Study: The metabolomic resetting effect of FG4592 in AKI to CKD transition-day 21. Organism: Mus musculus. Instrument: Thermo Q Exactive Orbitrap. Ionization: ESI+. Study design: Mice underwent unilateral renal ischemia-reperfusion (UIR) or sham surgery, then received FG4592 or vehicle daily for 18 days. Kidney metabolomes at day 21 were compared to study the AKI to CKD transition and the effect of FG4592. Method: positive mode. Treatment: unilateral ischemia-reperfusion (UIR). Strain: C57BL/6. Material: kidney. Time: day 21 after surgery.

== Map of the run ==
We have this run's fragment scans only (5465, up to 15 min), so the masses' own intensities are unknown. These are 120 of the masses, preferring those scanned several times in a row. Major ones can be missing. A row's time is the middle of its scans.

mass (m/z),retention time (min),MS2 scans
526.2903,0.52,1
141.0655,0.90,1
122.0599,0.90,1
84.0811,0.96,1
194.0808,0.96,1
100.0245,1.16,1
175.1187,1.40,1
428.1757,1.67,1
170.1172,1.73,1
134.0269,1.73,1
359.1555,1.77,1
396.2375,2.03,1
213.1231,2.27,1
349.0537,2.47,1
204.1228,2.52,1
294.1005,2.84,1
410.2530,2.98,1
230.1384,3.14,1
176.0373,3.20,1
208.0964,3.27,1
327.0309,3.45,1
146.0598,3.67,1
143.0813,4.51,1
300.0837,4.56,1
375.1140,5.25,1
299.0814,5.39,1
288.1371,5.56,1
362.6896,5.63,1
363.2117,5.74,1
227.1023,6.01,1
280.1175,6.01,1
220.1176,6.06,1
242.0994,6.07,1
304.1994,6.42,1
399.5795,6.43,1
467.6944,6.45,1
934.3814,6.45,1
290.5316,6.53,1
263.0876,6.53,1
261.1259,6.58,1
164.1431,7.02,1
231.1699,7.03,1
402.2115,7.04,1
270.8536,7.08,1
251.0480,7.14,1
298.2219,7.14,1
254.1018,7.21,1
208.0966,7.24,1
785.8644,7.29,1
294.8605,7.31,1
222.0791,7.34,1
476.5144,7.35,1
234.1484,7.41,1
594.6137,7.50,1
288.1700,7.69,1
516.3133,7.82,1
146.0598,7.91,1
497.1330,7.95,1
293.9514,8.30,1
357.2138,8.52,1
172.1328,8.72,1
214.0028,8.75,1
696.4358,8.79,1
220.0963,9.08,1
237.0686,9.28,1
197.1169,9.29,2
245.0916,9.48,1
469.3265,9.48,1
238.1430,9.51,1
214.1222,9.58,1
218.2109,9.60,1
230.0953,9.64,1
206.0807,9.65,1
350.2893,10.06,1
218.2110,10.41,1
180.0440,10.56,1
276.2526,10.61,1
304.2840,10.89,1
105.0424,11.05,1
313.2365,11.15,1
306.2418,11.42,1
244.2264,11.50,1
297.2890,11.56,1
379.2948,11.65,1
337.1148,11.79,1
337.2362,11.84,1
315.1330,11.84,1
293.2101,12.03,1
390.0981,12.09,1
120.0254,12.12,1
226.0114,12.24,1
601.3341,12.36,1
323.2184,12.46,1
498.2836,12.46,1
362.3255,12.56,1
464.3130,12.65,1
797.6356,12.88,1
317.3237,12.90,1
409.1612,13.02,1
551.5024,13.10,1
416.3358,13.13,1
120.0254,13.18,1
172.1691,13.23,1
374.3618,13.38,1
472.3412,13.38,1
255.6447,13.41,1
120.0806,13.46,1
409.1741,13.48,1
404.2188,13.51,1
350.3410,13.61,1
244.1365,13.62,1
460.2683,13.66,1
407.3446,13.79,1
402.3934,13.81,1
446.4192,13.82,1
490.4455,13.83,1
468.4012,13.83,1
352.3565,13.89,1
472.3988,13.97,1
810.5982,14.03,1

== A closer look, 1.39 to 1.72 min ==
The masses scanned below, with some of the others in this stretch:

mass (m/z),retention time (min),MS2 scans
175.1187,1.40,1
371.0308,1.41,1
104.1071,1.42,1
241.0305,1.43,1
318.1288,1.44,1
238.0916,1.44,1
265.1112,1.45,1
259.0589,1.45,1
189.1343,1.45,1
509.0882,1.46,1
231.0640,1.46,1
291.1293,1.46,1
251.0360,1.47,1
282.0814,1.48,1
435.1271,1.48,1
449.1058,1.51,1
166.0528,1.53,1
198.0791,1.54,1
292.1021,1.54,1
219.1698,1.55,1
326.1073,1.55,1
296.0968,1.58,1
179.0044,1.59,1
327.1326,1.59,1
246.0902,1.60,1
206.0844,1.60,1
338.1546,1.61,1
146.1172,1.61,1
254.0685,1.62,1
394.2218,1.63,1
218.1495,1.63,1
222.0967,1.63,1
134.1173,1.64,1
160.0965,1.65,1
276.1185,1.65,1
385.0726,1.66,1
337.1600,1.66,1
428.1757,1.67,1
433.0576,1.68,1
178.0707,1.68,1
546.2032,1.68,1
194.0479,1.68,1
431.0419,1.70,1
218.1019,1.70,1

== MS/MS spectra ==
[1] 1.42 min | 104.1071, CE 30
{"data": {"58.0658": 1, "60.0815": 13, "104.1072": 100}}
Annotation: Tentative composition C5H14NO+. May be an in-source fragment.
Fragment ions: 58.0658 = C3H8N+; 60.0815 = C3H10N+; 104.1072 = precursor

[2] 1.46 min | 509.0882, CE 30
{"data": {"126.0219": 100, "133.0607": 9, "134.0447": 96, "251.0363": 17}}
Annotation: Formula candidates: C18H25N2O11S2+ 0.27.

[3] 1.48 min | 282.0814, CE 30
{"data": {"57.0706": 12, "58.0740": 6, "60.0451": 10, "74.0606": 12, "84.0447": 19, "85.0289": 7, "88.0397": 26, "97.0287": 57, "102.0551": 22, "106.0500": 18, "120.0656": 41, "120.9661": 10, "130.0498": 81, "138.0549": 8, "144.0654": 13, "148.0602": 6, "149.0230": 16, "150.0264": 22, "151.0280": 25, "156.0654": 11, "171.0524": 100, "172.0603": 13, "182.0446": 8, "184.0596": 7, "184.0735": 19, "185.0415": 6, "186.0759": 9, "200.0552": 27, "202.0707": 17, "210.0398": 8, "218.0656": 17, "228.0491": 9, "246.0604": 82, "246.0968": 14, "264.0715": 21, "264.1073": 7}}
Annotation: C9H16NO9+; most likely C9H15NO9 as [M+H]+. No structure assigned.
Fragment ions: 57.0706 = C4H9+; 60.0451 = C2H6NO+; 74.0606 = C3H8NO+; 84.0447 = C4H6NO+; 85.0289 = C4H5O2+; 88.0397 = C3H6NO2+; 97.0287 = C5H5O2+; 102.0551 = C4H8NO2+; 106.0500 = C3H8NO3+; 120.0656 = C4H10NO3+; 130.0498 = C5H8NO3+; 138.0549 = C7H8NO2+; 144.0654 = C6H10NO3+; 148.0602 = C5H10NO4+; 149.0230 = C8H5O3+; 156.0654 = C7H10NO3+; 171.0524 = C7H9NO4+•; 172.0603 = C7H10NO4+; 182.0446 = C8H8NO4+; 186.0759 = C8H12NO4+; 200.0552 = C8H10NO5+; 202.0707 = C8H12NO5+; 210.0398 = C9H8NO5+; 218.0656 = C8H12NO6+; 246.0604 = C9H12NO7+; 264.0715 = C9H14NO8+

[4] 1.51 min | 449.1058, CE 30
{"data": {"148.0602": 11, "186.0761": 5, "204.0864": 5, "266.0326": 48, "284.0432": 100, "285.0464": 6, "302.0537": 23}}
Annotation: Tentative composition C16H26KO12+. This ion alone may not settle the call.

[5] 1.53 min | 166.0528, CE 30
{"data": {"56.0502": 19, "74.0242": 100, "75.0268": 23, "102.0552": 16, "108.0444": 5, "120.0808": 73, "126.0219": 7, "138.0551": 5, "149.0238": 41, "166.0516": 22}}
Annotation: By mass alone: 102.0552 C4H8NO2+, 74.0242 C2H4NO2+.

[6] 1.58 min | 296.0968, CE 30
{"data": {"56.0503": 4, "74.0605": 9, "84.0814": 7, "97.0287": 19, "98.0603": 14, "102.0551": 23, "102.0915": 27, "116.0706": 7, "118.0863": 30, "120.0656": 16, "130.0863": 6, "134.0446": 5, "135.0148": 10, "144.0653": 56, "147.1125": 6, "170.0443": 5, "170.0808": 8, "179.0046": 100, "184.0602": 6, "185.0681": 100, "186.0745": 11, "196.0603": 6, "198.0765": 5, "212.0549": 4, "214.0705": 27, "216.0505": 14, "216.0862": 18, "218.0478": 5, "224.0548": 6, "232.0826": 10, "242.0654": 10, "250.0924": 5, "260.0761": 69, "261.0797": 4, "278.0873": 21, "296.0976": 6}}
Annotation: Tentative composition C10H18NO9+.
Fragment ions: 56.0503 = C3H6N+; 74.0605 = C3H8NO+; 84.0814 = C5H10N+; 97.0287 = C5H5O2+; 98.0603 = C5H8NO+; 102.0551 = C4H8NO2+; 102.0915 = C5H12NO+; 116.0706 = C5H10NO2+; 118.0863 = C5H12NO2+; 120.0656 = C4H10NO3+; 130.0863 = C6H12NO2+; 134.0446 = C4H8NO4+; 144.0653 = C6H10NO3+; 170.0443 = C7H8NO4+; 170.0808 = C8H12NO3+; 184.0602 = C8H10NO4+; 185.0681 = C8H11NO4+•; 196.0603 = C9H10NO4+; 198.0765 = C9H12NO4+; 212.0549 = C9H10NO5+; 214.0705 = C9H12NO5+; 216.0505 = C8H10NO6+; 216.0862 = C9H14NO5+; 224.0548 = C10H10NO5+; 232.0826 = C9H14NO6+; 242.0654 = C10H12NO6+; 250.0924 = C9H16NO7+; 260.0761 = C10H14NO7+; 278.0873 = C10H16NO8+; 296.0976 = precursor
Structure candidates for C10H17NO9 [M+H]+, most likely first: O=C(O)CC(NCC(=O)C(O)C(O)C(O)CO)C(=O)O: 15%; NC(CC(=O)O)C(=O)OC(C=O)C(O)C(O)C(O)CO: 4%; not listed: 81%

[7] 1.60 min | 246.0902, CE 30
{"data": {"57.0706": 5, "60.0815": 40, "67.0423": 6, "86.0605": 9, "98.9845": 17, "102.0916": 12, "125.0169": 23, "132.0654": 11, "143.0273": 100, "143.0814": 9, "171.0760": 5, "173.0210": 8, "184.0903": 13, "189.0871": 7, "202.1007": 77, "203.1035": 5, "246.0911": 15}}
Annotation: C9H16N3O3S+; most likely C9H16N3O3S as [M]+. No structure assigned.
Fragment ions: 57.0706 = C4H9+; 60.0815 = C3H10N+; 86.0605 = C4H8NO+; 102.0916 = C5H12NO+; 125.0169 = C5H5N2S+; 132.0654 = C5H10NO3+; 143.0273 = C5H7N2OS+; 143.0814 = C6H11N2O2+; 171.0760 = C7H11N2O3+; 184.0903 = C8H14N3S+; 202.1007 = C8H16N3OS+; 246.0911 = precursor
Structure candidates, most likely first: C[N+](C)(C)C(C(=O)[O-])C(O)c1c[nH]c(=S)[nH]1 as [M]+: 18%; C[N+](C)(C)C(Cc1cnc(SO)[nH]1)C(=O)O as [M]+: 6%; not listed: 76%

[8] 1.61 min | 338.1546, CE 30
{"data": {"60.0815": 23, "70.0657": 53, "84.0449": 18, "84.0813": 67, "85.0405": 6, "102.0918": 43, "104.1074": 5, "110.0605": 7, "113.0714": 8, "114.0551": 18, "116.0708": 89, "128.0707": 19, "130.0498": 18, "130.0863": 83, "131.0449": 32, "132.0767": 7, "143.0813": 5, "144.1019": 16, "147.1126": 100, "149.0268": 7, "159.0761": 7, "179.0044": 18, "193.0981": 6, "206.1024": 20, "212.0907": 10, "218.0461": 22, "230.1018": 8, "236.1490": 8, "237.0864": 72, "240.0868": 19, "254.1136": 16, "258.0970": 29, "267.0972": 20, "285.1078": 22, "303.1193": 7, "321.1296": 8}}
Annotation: Tentative composition C12H24N3O8+. A better scan would help confirm this.
Fragment ions: 60.0815 = C3H10N+; 70.0657 = C4H8N+; 84.0449 = C4H6NO+; 84.0813 = C5H10N+; 85.0405 = C3H5N2O+; 102.0918 = C5H12NO+; 104.1074 = C5H14NO+; 110.0605 = C6H8NO+; 113.0714 = C5H9N2O+; 114.0551 = C5H8NO2+; 116.0708 = C5H10NO2+; 128.0707 = C6H10NO2+; 130.0498 = C5H8NO3+; 130.0863 = C6H12NO2+; 131.0449 = C4H7N2O3+; 132.0767 = C4H10N3O2+; 143.0813 = C6H11N2O2+; 144.1019 = C7H14NO2+; 147.1126 = C6H15N2O2+; 159.0761 = C6H11N2O3+; 193.0981 = C10H13N2O2+; 206.1024 = C8H16NO5+; 230.1018 = C10H16NO5+; 236.1490 = C10H22NO5+; 237.0864 = C11H13N2O4+; 240.0868 = C11H14NO5+; 254.1136 = C11H16N3O4+; 258.0970 = C11H16NO6+; 267.0972 = C12H15N2O5+; 285.1078 = C12H17N2O6+; 303.1193 = C12H19N2O7+; 321.1296 = C12H21N2O8+

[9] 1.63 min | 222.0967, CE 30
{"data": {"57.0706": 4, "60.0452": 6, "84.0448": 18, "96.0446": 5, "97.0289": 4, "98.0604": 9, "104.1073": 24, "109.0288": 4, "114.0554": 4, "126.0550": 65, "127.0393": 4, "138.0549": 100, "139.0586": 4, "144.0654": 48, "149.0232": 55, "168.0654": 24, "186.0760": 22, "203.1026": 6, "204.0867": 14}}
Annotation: Likely N-acetylglucosamine, CC(=O)NC1C(O)OC(CO)C(O)C1O or a close isomer (C8H15NO6, [M+H]+). Likely class: Organooxygen compounds.
Fragment ions: 57.0706 = C4H9+; 60.0452 = C2H6NO+; 84.0448 = C4H6NO+; 96.0446 = C5H6NO+; 97.0289 = C5H5O2+; 98.0604 = C5H8NO+; 104.1073 = C5H14NO+; 109.0288 = C6H5O2+; 114.0554 = C5H8NO2+; 126.0550 = C6H8NO2+; 127.0393 = C6H7O3+; 138.0549 = C7H8NO2+; 144.0654 = C6H10NO3+; 168.0654 = C8H10NO3+; 186.0760 = C8H12NO4+; 204.0867 = C8H14NO5+

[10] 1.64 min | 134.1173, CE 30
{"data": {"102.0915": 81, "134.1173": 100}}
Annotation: C6H16NO2+; most likely C6H16NO2 as [M]+. No structure assigned.
Fragment ions: 102.0915 = C5H12NO+; 134.1173 = precursor
Structure candidates for C6H16NO2 [M]+, most likely first: COC(O)C[N+](C)(C)C (in silico): 20%; not listed: 80%

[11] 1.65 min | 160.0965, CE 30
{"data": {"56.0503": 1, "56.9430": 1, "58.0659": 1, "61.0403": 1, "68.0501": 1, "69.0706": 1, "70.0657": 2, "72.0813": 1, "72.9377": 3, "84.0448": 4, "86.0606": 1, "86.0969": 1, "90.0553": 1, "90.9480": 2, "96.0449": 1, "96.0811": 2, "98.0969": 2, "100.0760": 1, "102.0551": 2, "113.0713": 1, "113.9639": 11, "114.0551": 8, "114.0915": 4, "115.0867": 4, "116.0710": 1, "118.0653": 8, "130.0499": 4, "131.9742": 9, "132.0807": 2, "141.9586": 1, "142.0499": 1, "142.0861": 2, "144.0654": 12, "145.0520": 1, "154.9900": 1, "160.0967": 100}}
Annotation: C7H14NO3+; most likely C7H13NO3 as [M+H]+. No structure assigned.
Fragment ions: 56.0503 = C3H6N+; 58.0659 = C3H8N+; 68.0501 = C4H6N+; 69.0706 = C5H9+; 70.0657 = C4H8N+; 72.0813 = C4H10N+; 84.0448 = C4H6NO+; 86.0606 = C4H8NO+; 86.0969 = C5H12N+; 90.0553 = C3H8NO2+; 96.0449 = C5H6NO+; 96.0811 = C6H10N+; 98.0969 = C6H12N+; 100.0760 = C5H10NO+; 102.0551 = C4H8NO2+; 114.0551 = C5H8NO2+; 114.0915 = C6H12NO+; 116.0710 = C5H10NO2+; 130.0499 = C5H8NO3+; 142.0861 = C7H12NO2+; 144.0654 = C6H10NO3+; 160.0967 = precursor

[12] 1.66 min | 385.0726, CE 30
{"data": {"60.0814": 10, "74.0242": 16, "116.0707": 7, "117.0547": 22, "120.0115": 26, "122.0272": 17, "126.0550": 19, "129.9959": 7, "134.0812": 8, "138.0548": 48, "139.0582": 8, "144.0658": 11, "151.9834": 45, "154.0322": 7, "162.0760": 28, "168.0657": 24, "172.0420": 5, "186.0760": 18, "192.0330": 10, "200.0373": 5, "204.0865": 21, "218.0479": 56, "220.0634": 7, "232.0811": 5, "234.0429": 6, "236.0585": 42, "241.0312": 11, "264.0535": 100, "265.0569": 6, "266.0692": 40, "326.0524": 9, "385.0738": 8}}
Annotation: C12H21N2O8S2+; most likely C12H20N2O8S2 as [M+H]+. No structure assigned. Likely class: Carboxylic acids and derivatives.
Fragment ions: 60.0814 = C3H10N+; 74.0242 = C2H4NO2+; 116.0707 = C5H10NO2+; 117.0547 = C5H9O3+; 120.0115 = C3H6NO2S+; 122.0272 = C3H8NO2S+; 126.0550 = C6H8NO2+; 129.9959 = C4H4NO2S+; 134.0812 = C5H12NO3+; 138.0548 = C7H8NO2+; 144.0658 = C6H10NO3+; 154.0322 = C7H8NOS+; 162.0760 = C6H12NO4+; 168.0657 = C8H10NO3+; 172.0420 = C7H10NO2S+; 186.0760 = C8H12NO4+; 192.0330 = C6H10NO4S+; 200.0373 = C8H10NO3S+; 204.0865 = C8H14NO5+; 218.0479 = C8H12NO4S+; 220.0634 = C8H14NO4S+; 232.0811 = C9H14NO6+; 234.0429 = C8H12NO5S+; 236.0585 = C8H14NO5S+; 241.0312 = C6H13N2O4S2+; 264.0535 = C9H14NO6S+; 266.0692 = C9H16NO6S+; 385.0738 = precursor

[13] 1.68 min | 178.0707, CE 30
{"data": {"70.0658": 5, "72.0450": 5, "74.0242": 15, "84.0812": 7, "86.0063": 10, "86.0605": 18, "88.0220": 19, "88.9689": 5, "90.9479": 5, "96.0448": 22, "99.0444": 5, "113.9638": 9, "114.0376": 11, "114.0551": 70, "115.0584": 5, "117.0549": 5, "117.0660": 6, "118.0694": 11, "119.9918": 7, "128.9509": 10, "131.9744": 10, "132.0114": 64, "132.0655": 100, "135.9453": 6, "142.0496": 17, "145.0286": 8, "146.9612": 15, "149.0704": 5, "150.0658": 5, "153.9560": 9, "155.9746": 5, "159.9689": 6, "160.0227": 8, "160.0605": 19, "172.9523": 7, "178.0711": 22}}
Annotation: C6H12NO5+; most likely C6H11NO5 as [M+H]+. No structure assigned. Likely class: Carboxylic acids and derivatives.
Fragment ions: 70.0658 = C4H8N+; 72.0450 = C3H6NO+; 74.0242 = C2H4NO2+; 86.0605 = C4H8NO+; 96.0448 = C5H6NO+; 99.0444 = C5H7O2+; 114.0551 = C5H8NO2+; 117.0549 = C5H9O3+; 132.0655 = C5H10NO3+; 142.0496 = C6H8NO3+; 160.0605 = C6H10NO4+; 178.0711 = precursor

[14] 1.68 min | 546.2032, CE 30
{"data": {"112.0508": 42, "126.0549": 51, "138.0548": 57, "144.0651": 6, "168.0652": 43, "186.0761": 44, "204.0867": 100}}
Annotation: [M+H]+ of C20H35NO16; a weak lead is beta-Galp-(1->4)-Glcp-(1->3)-GalpNAc, CC(=O)NC1C(O)OC(CO)C(O)C1OC1OC(CO)C(OC2OC(CO)C(O)C(O)C2O)C(O)C1O or something close to it. Likely class: Organooxygen compounds.
Fragment ions: 126.0549 = C6H8NO2+; 138.0548 = C7H8NO2+; 144.0651 = C6H10NO3+; 168.0652 = C8H10NO3+; 186.0761 = C8H12NO4+; 204.0867 = C8H14NO5+

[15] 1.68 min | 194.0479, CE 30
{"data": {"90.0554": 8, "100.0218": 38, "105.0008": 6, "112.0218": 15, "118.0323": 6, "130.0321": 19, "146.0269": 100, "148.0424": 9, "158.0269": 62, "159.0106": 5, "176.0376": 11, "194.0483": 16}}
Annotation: C6H12NO4S+; most likely C6H11NO4S as [M+H]+. No structure assigned. Likely class: Carboxylic acids and derivatives.
Fragment ions: 90.0554 = C3H8NO2+; 100.0218 = C4H6NS+; 105.0008 = C3H5O2S+; 112.0218 = C5H6NS+; 118.0323 = C4H8NOS+; 130.0321 = C5H8NOS+; 146.0269 = C5H8NO2S+; 148.0424 = C5H10NO2S+; 158.0269 = C6H8NO2S+; 159.0106 = C6H7O3S+; 176.0376 = C6H10NO3S+; 194.0483 = precursor
Structure candidates for C6H11NO4S [M+H]+, most likely first: 2-(1,2-dihydroxyethyl)-1,3-thiazolidine-4-carboxylic acid, O=C(O)C1CSC(C(O)CO)N1: 11%; not listed: 89%

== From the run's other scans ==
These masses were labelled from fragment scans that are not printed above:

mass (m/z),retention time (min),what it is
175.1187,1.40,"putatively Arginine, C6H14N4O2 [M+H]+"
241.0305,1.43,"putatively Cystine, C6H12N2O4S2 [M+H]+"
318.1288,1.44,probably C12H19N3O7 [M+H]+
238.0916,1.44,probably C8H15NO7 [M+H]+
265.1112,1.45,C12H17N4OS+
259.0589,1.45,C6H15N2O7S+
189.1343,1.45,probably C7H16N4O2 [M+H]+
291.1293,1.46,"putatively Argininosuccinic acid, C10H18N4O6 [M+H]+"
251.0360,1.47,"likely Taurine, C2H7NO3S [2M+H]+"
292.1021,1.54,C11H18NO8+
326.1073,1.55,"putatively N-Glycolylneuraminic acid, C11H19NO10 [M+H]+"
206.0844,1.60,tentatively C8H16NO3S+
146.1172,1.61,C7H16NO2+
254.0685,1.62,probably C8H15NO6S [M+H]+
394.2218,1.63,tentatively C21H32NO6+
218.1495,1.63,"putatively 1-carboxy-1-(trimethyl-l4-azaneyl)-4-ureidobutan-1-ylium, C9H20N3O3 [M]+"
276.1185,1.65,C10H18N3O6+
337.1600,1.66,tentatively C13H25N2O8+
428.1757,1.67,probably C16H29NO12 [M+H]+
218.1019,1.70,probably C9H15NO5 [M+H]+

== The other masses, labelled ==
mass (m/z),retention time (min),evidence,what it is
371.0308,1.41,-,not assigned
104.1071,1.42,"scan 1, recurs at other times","tentatively C5H14NO+ (perhaps background, or a peak's tail)"
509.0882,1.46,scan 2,not assigned
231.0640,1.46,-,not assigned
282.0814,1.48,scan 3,probably C9H15NO9 [M+H]+
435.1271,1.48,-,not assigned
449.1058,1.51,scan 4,tentatively C16H26KO12+
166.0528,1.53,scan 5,not assigned
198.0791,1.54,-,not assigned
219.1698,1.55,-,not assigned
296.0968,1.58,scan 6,tentatively C10H18NO9+
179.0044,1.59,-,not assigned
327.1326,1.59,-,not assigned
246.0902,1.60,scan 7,probably C9H16N3O3S [M]+
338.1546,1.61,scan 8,tentatively C12H24N3O8+
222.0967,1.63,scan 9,"likely N-acetylglucosamine or an isomer, C8H15NO6 [M+H]+"
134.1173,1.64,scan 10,probably C6H16NO2 [M]+
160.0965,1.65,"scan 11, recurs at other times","probably C7H13NO3 [M+H]+ (perhaps background, or a peak's tail)"
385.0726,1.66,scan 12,probably C12H20N2O8S2 [M+H]+
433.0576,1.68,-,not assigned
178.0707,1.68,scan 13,probably C6H11NO5 [M+H]+
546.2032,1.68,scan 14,"tentatively beta-Galp-(1->4)-Glcp-(1->3)-GalpNAc or an isomer, C20H35NO16 [M+H]+"
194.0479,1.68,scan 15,probably C6H11NO4S [M+H]+
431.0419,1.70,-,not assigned